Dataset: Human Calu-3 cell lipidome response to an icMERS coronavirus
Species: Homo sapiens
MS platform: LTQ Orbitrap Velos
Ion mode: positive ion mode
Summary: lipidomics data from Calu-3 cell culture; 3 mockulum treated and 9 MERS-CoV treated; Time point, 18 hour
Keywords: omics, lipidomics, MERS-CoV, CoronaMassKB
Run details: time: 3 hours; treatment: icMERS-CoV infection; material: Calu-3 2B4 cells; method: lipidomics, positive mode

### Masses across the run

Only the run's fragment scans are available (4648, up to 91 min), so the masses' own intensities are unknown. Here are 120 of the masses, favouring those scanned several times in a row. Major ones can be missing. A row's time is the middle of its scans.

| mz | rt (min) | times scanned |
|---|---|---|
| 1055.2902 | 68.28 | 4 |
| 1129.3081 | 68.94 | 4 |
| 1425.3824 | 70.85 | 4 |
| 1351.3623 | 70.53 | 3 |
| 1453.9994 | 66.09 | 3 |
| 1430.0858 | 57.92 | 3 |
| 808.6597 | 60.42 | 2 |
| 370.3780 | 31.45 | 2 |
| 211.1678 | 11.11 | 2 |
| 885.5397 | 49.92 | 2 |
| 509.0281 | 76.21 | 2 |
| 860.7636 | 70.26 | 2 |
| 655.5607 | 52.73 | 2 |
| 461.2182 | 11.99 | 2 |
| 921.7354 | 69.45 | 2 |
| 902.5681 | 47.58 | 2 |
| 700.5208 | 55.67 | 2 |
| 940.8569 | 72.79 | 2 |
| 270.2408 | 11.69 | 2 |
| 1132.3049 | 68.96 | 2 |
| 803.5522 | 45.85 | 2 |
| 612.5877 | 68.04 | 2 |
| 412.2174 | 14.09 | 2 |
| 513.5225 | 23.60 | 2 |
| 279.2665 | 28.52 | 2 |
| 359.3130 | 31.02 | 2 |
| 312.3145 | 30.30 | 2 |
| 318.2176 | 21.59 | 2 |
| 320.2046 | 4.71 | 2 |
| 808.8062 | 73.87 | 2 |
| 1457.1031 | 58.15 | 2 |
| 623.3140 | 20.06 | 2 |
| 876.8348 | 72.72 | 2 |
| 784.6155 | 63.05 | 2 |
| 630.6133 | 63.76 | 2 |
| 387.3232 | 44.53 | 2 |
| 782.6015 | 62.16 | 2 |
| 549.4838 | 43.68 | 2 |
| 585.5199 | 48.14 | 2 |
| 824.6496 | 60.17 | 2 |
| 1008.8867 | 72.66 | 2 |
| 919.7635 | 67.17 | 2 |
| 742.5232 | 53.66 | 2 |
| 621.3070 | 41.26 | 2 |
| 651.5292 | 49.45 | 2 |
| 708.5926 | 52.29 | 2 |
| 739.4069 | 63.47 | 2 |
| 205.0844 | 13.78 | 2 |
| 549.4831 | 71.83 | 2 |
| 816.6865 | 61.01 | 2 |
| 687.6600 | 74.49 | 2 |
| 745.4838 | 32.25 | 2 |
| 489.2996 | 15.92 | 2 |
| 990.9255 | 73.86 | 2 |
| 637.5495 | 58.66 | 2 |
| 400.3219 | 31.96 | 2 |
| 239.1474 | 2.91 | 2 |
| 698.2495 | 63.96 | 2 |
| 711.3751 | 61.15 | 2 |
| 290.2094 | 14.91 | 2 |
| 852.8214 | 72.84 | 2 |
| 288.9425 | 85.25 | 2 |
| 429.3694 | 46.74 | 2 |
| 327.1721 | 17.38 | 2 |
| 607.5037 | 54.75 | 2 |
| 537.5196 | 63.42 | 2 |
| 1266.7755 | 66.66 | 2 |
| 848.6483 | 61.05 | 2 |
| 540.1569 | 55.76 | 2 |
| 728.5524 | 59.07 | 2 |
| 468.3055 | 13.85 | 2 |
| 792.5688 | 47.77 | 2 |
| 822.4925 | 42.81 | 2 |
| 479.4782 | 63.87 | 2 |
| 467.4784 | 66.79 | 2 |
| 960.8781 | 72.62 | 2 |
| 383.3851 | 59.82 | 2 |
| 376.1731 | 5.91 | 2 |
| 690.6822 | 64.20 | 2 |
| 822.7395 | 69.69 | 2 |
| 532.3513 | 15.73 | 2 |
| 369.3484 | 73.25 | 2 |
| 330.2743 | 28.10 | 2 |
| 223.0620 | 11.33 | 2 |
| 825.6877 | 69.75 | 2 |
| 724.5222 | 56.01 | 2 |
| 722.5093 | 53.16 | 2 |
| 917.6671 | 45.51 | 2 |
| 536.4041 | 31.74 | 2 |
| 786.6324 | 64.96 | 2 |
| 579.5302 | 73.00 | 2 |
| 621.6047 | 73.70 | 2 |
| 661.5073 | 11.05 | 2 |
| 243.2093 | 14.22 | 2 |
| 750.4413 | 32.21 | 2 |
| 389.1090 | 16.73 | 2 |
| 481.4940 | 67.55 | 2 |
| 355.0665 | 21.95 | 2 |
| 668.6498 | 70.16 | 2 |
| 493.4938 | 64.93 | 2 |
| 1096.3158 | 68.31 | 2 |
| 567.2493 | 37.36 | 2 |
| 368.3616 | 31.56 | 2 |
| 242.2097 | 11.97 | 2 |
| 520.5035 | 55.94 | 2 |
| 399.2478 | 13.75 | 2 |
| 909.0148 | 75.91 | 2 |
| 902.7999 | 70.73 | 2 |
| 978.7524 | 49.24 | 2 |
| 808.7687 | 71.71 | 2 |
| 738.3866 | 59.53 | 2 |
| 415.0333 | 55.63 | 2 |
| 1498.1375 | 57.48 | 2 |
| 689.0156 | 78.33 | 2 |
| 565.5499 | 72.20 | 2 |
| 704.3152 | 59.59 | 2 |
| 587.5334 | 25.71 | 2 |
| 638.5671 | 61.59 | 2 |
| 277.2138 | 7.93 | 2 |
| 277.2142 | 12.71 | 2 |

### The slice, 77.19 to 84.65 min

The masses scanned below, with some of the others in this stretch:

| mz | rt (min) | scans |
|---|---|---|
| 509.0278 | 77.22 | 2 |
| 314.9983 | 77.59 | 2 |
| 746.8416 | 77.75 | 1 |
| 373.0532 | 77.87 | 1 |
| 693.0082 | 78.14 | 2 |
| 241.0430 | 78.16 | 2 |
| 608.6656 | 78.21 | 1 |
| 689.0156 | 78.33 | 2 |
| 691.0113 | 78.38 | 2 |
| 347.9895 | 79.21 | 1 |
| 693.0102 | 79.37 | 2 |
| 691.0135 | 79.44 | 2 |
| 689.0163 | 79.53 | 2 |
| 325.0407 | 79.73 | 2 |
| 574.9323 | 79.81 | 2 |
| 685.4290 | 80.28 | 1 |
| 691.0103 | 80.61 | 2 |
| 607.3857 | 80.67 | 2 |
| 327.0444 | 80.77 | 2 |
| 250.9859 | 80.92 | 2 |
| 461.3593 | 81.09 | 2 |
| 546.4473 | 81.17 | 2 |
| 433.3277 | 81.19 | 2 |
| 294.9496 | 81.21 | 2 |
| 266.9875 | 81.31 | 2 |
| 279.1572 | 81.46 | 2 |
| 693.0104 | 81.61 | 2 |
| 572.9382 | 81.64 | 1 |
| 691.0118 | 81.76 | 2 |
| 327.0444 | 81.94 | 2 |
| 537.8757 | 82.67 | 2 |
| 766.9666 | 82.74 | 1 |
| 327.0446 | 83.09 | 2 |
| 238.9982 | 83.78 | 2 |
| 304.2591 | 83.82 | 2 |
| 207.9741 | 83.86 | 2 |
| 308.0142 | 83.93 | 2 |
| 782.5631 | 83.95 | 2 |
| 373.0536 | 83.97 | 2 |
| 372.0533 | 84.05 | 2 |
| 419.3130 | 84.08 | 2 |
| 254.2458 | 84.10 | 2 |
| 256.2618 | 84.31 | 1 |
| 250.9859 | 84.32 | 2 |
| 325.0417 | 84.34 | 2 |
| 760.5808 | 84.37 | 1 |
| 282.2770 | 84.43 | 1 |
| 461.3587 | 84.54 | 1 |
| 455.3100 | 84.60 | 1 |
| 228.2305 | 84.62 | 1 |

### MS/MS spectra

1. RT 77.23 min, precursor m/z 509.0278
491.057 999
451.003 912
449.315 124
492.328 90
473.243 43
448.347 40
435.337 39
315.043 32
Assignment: Likely inorganic or metal-containing ion. This scan alone may not settle the call. Confidence 0.78.

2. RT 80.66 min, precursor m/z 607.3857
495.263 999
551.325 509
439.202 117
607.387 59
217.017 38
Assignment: C38H56O4P+; most likely C38H55O4P as [M+H]+. No structure assigned. Confidence 0.84.
Structure candidates for C38H55O4P [M+H]+, most likely first: CC(C)(C)c1ccc(OP(=O)(Oc2ccc(C(C)(C)C)cc2C(C)(C)C)Oc2ccc(C(C)(C)C)cc2C(C)(C)C)cc1 (in silico) 16%; (2-tert-butylphenyl) bis(2,4-ditert-butylphenyl) phosphate, CC(C)(C)c1ccc(OP(=O)(Oc2ccccc2C(C)(C)C)Oc2ccc(C(C)(C)C)cc2C(C)(C)C)c(C(C)(C)C)c1 4%; something else 80%
Fragment ions: 439.202 = C26H32O4P+; 495.263 = C30H40O4P+; 551.325 = C34H48O4P+ loss of C4H8; 607.387 = C38H56O4P+ precursor

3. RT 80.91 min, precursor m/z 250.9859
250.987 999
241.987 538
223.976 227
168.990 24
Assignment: Likely inorganic or metal-containing ion. Confidence 0.80.

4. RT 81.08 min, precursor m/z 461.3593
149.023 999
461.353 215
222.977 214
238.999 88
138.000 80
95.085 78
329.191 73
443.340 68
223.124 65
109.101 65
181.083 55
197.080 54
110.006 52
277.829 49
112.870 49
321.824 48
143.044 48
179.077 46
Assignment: C29H49O4+; most likely C29H48O4 as [M+H]+. No structure assigned. Confidence 0.80. Likely class: Benzene and substituted derivatives. This scan alone may not settle the call.
Structure candidates for C29H48O4 [M+H]+, most likely first: 1-O-decyl 2-O-undecyl benzene-1,2-dicarboxylate, CCCCCCCCCCCOC(=O)c1ccccc1C(=O)OCCCCCCCCCC 12%; 2-henicosoxycarbonylbenzoic acid, CCCCCCCCCCCCCCCCCCCCCOC(=O)c1ccccc1C(=O)O 4%; 1-O-octyl 2-O-tridecyl benzene-1,2-dicarboxylate, CCCCCCCCCCCCCOC(=O)c1ccccc1C(=O)OCCCCCCCC 3%; something else 81%
Fragment ions: 95.085 = C7H11+; 109.101 = C8H13+; 149.023 = C8H5O3+; 197.080 = C10H13O4+

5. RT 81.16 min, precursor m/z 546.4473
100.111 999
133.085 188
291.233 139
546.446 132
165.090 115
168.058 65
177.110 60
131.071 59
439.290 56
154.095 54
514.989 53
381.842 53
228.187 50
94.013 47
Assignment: Ion formula probably C34H60NO4+. This scan alone may not settle the call. Confidence 0.72.
Fragment ions: 94.013 = CH4NO4+; 100.111 = C6H14N+; 165.090 = C10H13O2+; 546.446 = C34H60NO4+ precursor

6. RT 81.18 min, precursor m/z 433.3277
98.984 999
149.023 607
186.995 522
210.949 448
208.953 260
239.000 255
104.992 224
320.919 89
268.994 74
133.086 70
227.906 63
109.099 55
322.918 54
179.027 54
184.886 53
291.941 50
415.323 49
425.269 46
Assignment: Ion formula probably C27H45O4+. This scan alone may not settle the call.

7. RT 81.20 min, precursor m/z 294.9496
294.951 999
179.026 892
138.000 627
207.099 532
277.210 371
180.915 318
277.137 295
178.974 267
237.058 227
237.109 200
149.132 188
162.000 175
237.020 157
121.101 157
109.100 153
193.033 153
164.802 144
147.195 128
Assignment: No formula scored well. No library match.

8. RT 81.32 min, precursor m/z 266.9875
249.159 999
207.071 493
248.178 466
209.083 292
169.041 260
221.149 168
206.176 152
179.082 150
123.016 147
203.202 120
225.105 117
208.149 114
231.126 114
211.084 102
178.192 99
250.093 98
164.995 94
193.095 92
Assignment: Likely inorganic or metal-containing ion. This scan alone may not settle the call. Confidence 0.78.

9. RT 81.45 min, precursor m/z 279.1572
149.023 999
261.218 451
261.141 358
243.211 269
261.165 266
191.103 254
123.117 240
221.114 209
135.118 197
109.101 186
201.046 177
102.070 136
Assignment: Small ions: 123.117 C9H15+, 109.101 C8H13+. No formula scored well. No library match.

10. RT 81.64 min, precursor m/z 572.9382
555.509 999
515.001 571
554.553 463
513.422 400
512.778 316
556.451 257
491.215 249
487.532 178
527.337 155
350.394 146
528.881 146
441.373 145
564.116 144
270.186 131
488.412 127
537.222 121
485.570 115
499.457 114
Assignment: Likely inorganic or metal-containing ion. This scan alone may not settle the call. Confidence 0.68.

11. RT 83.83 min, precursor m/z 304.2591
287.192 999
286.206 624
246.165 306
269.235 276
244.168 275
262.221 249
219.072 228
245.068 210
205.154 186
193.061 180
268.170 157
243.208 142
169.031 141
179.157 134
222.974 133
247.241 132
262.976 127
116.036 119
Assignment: Ion formula probably C18H35NNaO+. Another ion of the same compound would help confirm this. Some main peaks are unassigned, so the spectrum may be mixed.

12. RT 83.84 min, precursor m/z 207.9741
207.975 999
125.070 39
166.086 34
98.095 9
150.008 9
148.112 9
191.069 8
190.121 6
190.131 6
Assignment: No formula scored well. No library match.

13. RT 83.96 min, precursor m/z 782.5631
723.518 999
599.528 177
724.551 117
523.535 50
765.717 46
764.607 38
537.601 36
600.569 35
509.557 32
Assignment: Ion formula probably C42H82NNaO8P+. Another ion of the same compound would help confirm this.

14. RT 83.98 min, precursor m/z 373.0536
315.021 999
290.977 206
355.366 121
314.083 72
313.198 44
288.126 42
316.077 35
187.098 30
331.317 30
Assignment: Likely inorganic or metal-containing ion. This scan alone may not settle the call. Confidence 0.78.

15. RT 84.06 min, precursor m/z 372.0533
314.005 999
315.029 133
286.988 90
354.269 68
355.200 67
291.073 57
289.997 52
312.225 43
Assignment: Likely inorganic or metal-containing ion. This scan alone may not settle the call. Confidence 0.78.

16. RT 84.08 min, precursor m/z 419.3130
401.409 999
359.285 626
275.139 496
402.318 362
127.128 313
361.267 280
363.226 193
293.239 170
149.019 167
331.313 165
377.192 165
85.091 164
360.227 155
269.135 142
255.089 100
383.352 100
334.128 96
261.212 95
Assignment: The ion is C26H43O4+. This scan alone may not settle the call. Some main peaks are unassigned, so the spectrum may be mixed.

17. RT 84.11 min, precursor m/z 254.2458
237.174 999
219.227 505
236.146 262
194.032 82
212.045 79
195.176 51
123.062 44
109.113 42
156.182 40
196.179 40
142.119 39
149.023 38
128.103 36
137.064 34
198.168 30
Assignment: The ion is C16H32NO+. This scan alone may not settle the call. Some main peaks are unassigned, so the spectrum may be mixed.

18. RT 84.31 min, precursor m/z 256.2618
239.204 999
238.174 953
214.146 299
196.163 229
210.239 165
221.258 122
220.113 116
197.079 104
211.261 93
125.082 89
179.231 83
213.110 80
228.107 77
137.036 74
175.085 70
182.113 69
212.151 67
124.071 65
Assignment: Ion formula probably C16H34NO+. This scan alone may not settle the call. Some main peaks are unassigned, so the spectrum may be mixed.

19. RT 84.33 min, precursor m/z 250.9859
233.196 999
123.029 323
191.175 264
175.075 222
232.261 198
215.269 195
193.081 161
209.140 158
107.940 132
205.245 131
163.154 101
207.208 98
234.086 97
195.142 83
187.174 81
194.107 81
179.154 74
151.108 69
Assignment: Likely inorganic or metal-containing ion. This scan alone may not settle the call. Confidence 0.78.

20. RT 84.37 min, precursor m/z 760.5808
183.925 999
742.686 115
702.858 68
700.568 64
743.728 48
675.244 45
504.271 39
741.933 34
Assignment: Ion formula probably C42H83NO8P+. Some main peaks are unassigned, so the spectrum may be mixed.

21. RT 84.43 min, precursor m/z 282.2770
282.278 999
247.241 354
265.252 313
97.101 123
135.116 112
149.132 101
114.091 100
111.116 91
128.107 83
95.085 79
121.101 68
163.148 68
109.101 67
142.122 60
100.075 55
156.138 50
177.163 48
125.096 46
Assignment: A weak lead: FA 18:1 amide, C18H35NO, [M+H]+. Confidence 0.61.
Fragment ions: 95.085 = C7H11+; 97.101 = C7H13+; 100.075 = C5H10NO+; 109.101 = C8H13+; 111.116 = C8H15+; 114.091 = C6H12NO+; 121.101 = C9H13+; 125.096 = C8H13O+; 128.107 = C7H14NO+; 135.116 = C10H15+; 142.122 = C8H16NO+; 149.132 = C11H17+; 156.138 = C9H18NO+; 247.241 = C18H31+ loss of H2O + NH3; 265.252 = C18H33O+ loss of NH3; 282.278 = C18H36NO+ precursor

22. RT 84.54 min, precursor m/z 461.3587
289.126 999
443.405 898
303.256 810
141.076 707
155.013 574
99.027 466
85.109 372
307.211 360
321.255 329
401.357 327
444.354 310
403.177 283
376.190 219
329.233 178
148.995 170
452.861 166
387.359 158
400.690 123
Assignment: Ion formula probably C29H49O4+. This scan alone may not settle the call. Some main peaks are unassigned, so the spectrum may be mixed.

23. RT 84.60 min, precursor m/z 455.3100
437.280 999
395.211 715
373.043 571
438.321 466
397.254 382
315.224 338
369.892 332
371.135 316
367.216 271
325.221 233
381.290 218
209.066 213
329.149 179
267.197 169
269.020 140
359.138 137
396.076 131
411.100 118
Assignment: Ion formula probably C27H44NaO4+. Another ion of the same compound would help confirm this.

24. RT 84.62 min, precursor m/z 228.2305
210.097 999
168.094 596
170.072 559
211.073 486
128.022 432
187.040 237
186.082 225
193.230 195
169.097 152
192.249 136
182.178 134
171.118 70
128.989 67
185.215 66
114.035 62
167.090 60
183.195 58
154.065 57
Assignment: Ion formula probably C14H30NO+. Some main peaks are unassigned, so the spectrum may be mixed.

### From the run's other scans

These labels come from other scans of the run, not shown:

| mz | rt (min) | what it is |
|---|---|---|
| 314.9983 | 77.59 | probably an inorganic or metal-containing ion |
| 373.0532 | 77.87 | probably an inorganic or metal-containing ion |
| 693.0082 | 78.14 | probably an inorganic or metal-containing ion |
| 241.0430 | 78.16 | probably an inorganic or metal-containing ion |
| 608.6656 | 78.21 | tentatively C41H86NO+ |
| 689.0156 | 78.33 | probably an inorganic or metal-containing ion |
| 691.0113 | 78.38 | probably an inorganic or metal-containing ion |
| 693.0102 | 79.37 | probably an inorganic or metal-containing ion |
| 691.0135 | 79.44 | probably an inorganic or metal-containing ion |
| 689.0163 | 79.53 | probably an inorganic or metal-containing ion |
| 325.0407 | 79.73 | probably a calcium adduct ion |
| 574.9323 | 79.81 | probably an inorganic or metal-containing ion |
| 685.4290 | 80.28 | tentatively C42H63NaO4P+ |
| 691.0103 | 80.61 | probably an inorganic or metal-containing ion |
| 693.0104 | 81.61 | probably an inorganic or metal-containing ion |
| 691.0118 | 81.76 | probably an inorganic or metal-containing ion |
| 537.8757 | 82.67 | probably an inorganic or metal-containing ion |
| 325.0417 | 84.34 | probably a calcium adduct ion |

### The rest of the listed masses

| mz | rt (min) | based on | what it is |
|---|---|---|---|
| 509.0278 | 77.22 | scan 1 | probably an inorganic or metal-containing ion |
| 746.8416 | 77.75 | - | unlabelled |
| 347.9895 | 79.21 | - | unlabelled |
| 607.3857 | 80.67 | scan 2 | probably C38H55O4P [M+H]+ |
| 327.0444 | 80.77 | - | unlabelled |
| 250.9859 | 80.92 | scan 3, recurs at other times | probably an inorganic or metal-containing ion (perhaps background, or a peak's tail) |
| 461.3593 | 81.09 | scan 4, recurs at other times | probably C29H48O4 [M+H]+ (perhaps background, or a peak's tail) |
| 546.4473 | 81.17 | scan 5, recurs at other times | tentatively C34H60NO4+ (perhaps background, or a peak's tail) |
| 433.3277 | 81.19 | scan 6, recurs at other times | tentatively C27H45O4+ (perhaps background, or a peak's tail) |
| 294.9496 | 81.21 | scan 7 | unlabelled |
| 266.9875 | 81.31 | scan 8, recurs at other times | probably an inorganic or metal-containing ion (perhaps background, or a peak's tail) |
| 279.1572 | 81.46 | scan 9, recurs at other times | unlabelled (perhaps background, or a peak's tail) |
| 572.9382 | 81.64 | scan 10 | probably an inorganic or metal-containing ion |
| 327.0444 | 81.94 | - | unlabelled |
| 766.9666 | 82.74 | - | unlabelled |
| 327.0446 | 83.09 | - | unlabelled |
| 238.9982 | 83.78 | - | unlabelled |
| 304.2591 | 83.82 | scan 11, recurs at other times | tentatively C18H35NNaO+ (the spectrum may be mixed) (perhaps background, or a peak's tail) |
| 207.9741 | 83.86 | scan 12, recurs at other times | unlabelled (perhaps background, or a peak's tail) |
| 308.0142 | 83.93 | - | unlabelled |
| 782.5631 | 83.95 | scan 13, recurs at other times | tentatively C42H82NNaO8P+ (perhaps background, or a peak's tail) |
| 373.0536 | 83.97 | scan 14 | probably an inorganic or metal-containing ion |
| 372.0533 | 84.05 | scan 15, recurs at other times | probably an inorganic or metal-containing ion (perhaps background, or a peak's tail) |
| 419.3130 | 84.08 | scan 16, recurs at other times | probably C26H43O4+ (the spectrum may be mixed) (perhaps background, or a peak's tail) |
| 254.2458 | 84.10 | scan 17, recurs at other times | probably C16H32NO+ (the spectrum may be mixed) (perhaps background, or a peak's tail) |
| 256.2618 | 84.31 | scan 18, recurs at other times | tentatively C16H34NO+ (the spectrum may be mixed) (perhaps background, or a peak's tail) |
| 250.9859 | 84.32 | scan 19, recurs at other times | probably an inorganic or metal-containing ion (perhaps background, or a peak's tail) |
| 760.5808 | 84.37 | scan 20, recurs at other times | tentatively C42H83NO8P+ (the spectrum may be mixed) (perhaps background, or a peak's tail) |
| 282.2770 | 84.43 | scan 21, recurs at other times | tentatively FA 18:1 amide, C18H35NO [M+H]+, usually a lab contaminant (perhaps background, or a peak's tail) |
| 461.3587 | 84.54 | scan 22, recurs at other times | tentatively C29H49O4+ (the spectrum may be mixed) (perhaps background, or a peak's tail) |
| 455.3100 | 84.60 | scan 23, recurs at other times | tentatively C27H44NaO4+ (perhaps background, or a peak's tail) |
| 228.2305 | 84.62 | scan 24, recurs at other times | tentatively C14H30NO+ (the spectrum may be mixed) (perhaps background, or a peak's tail) |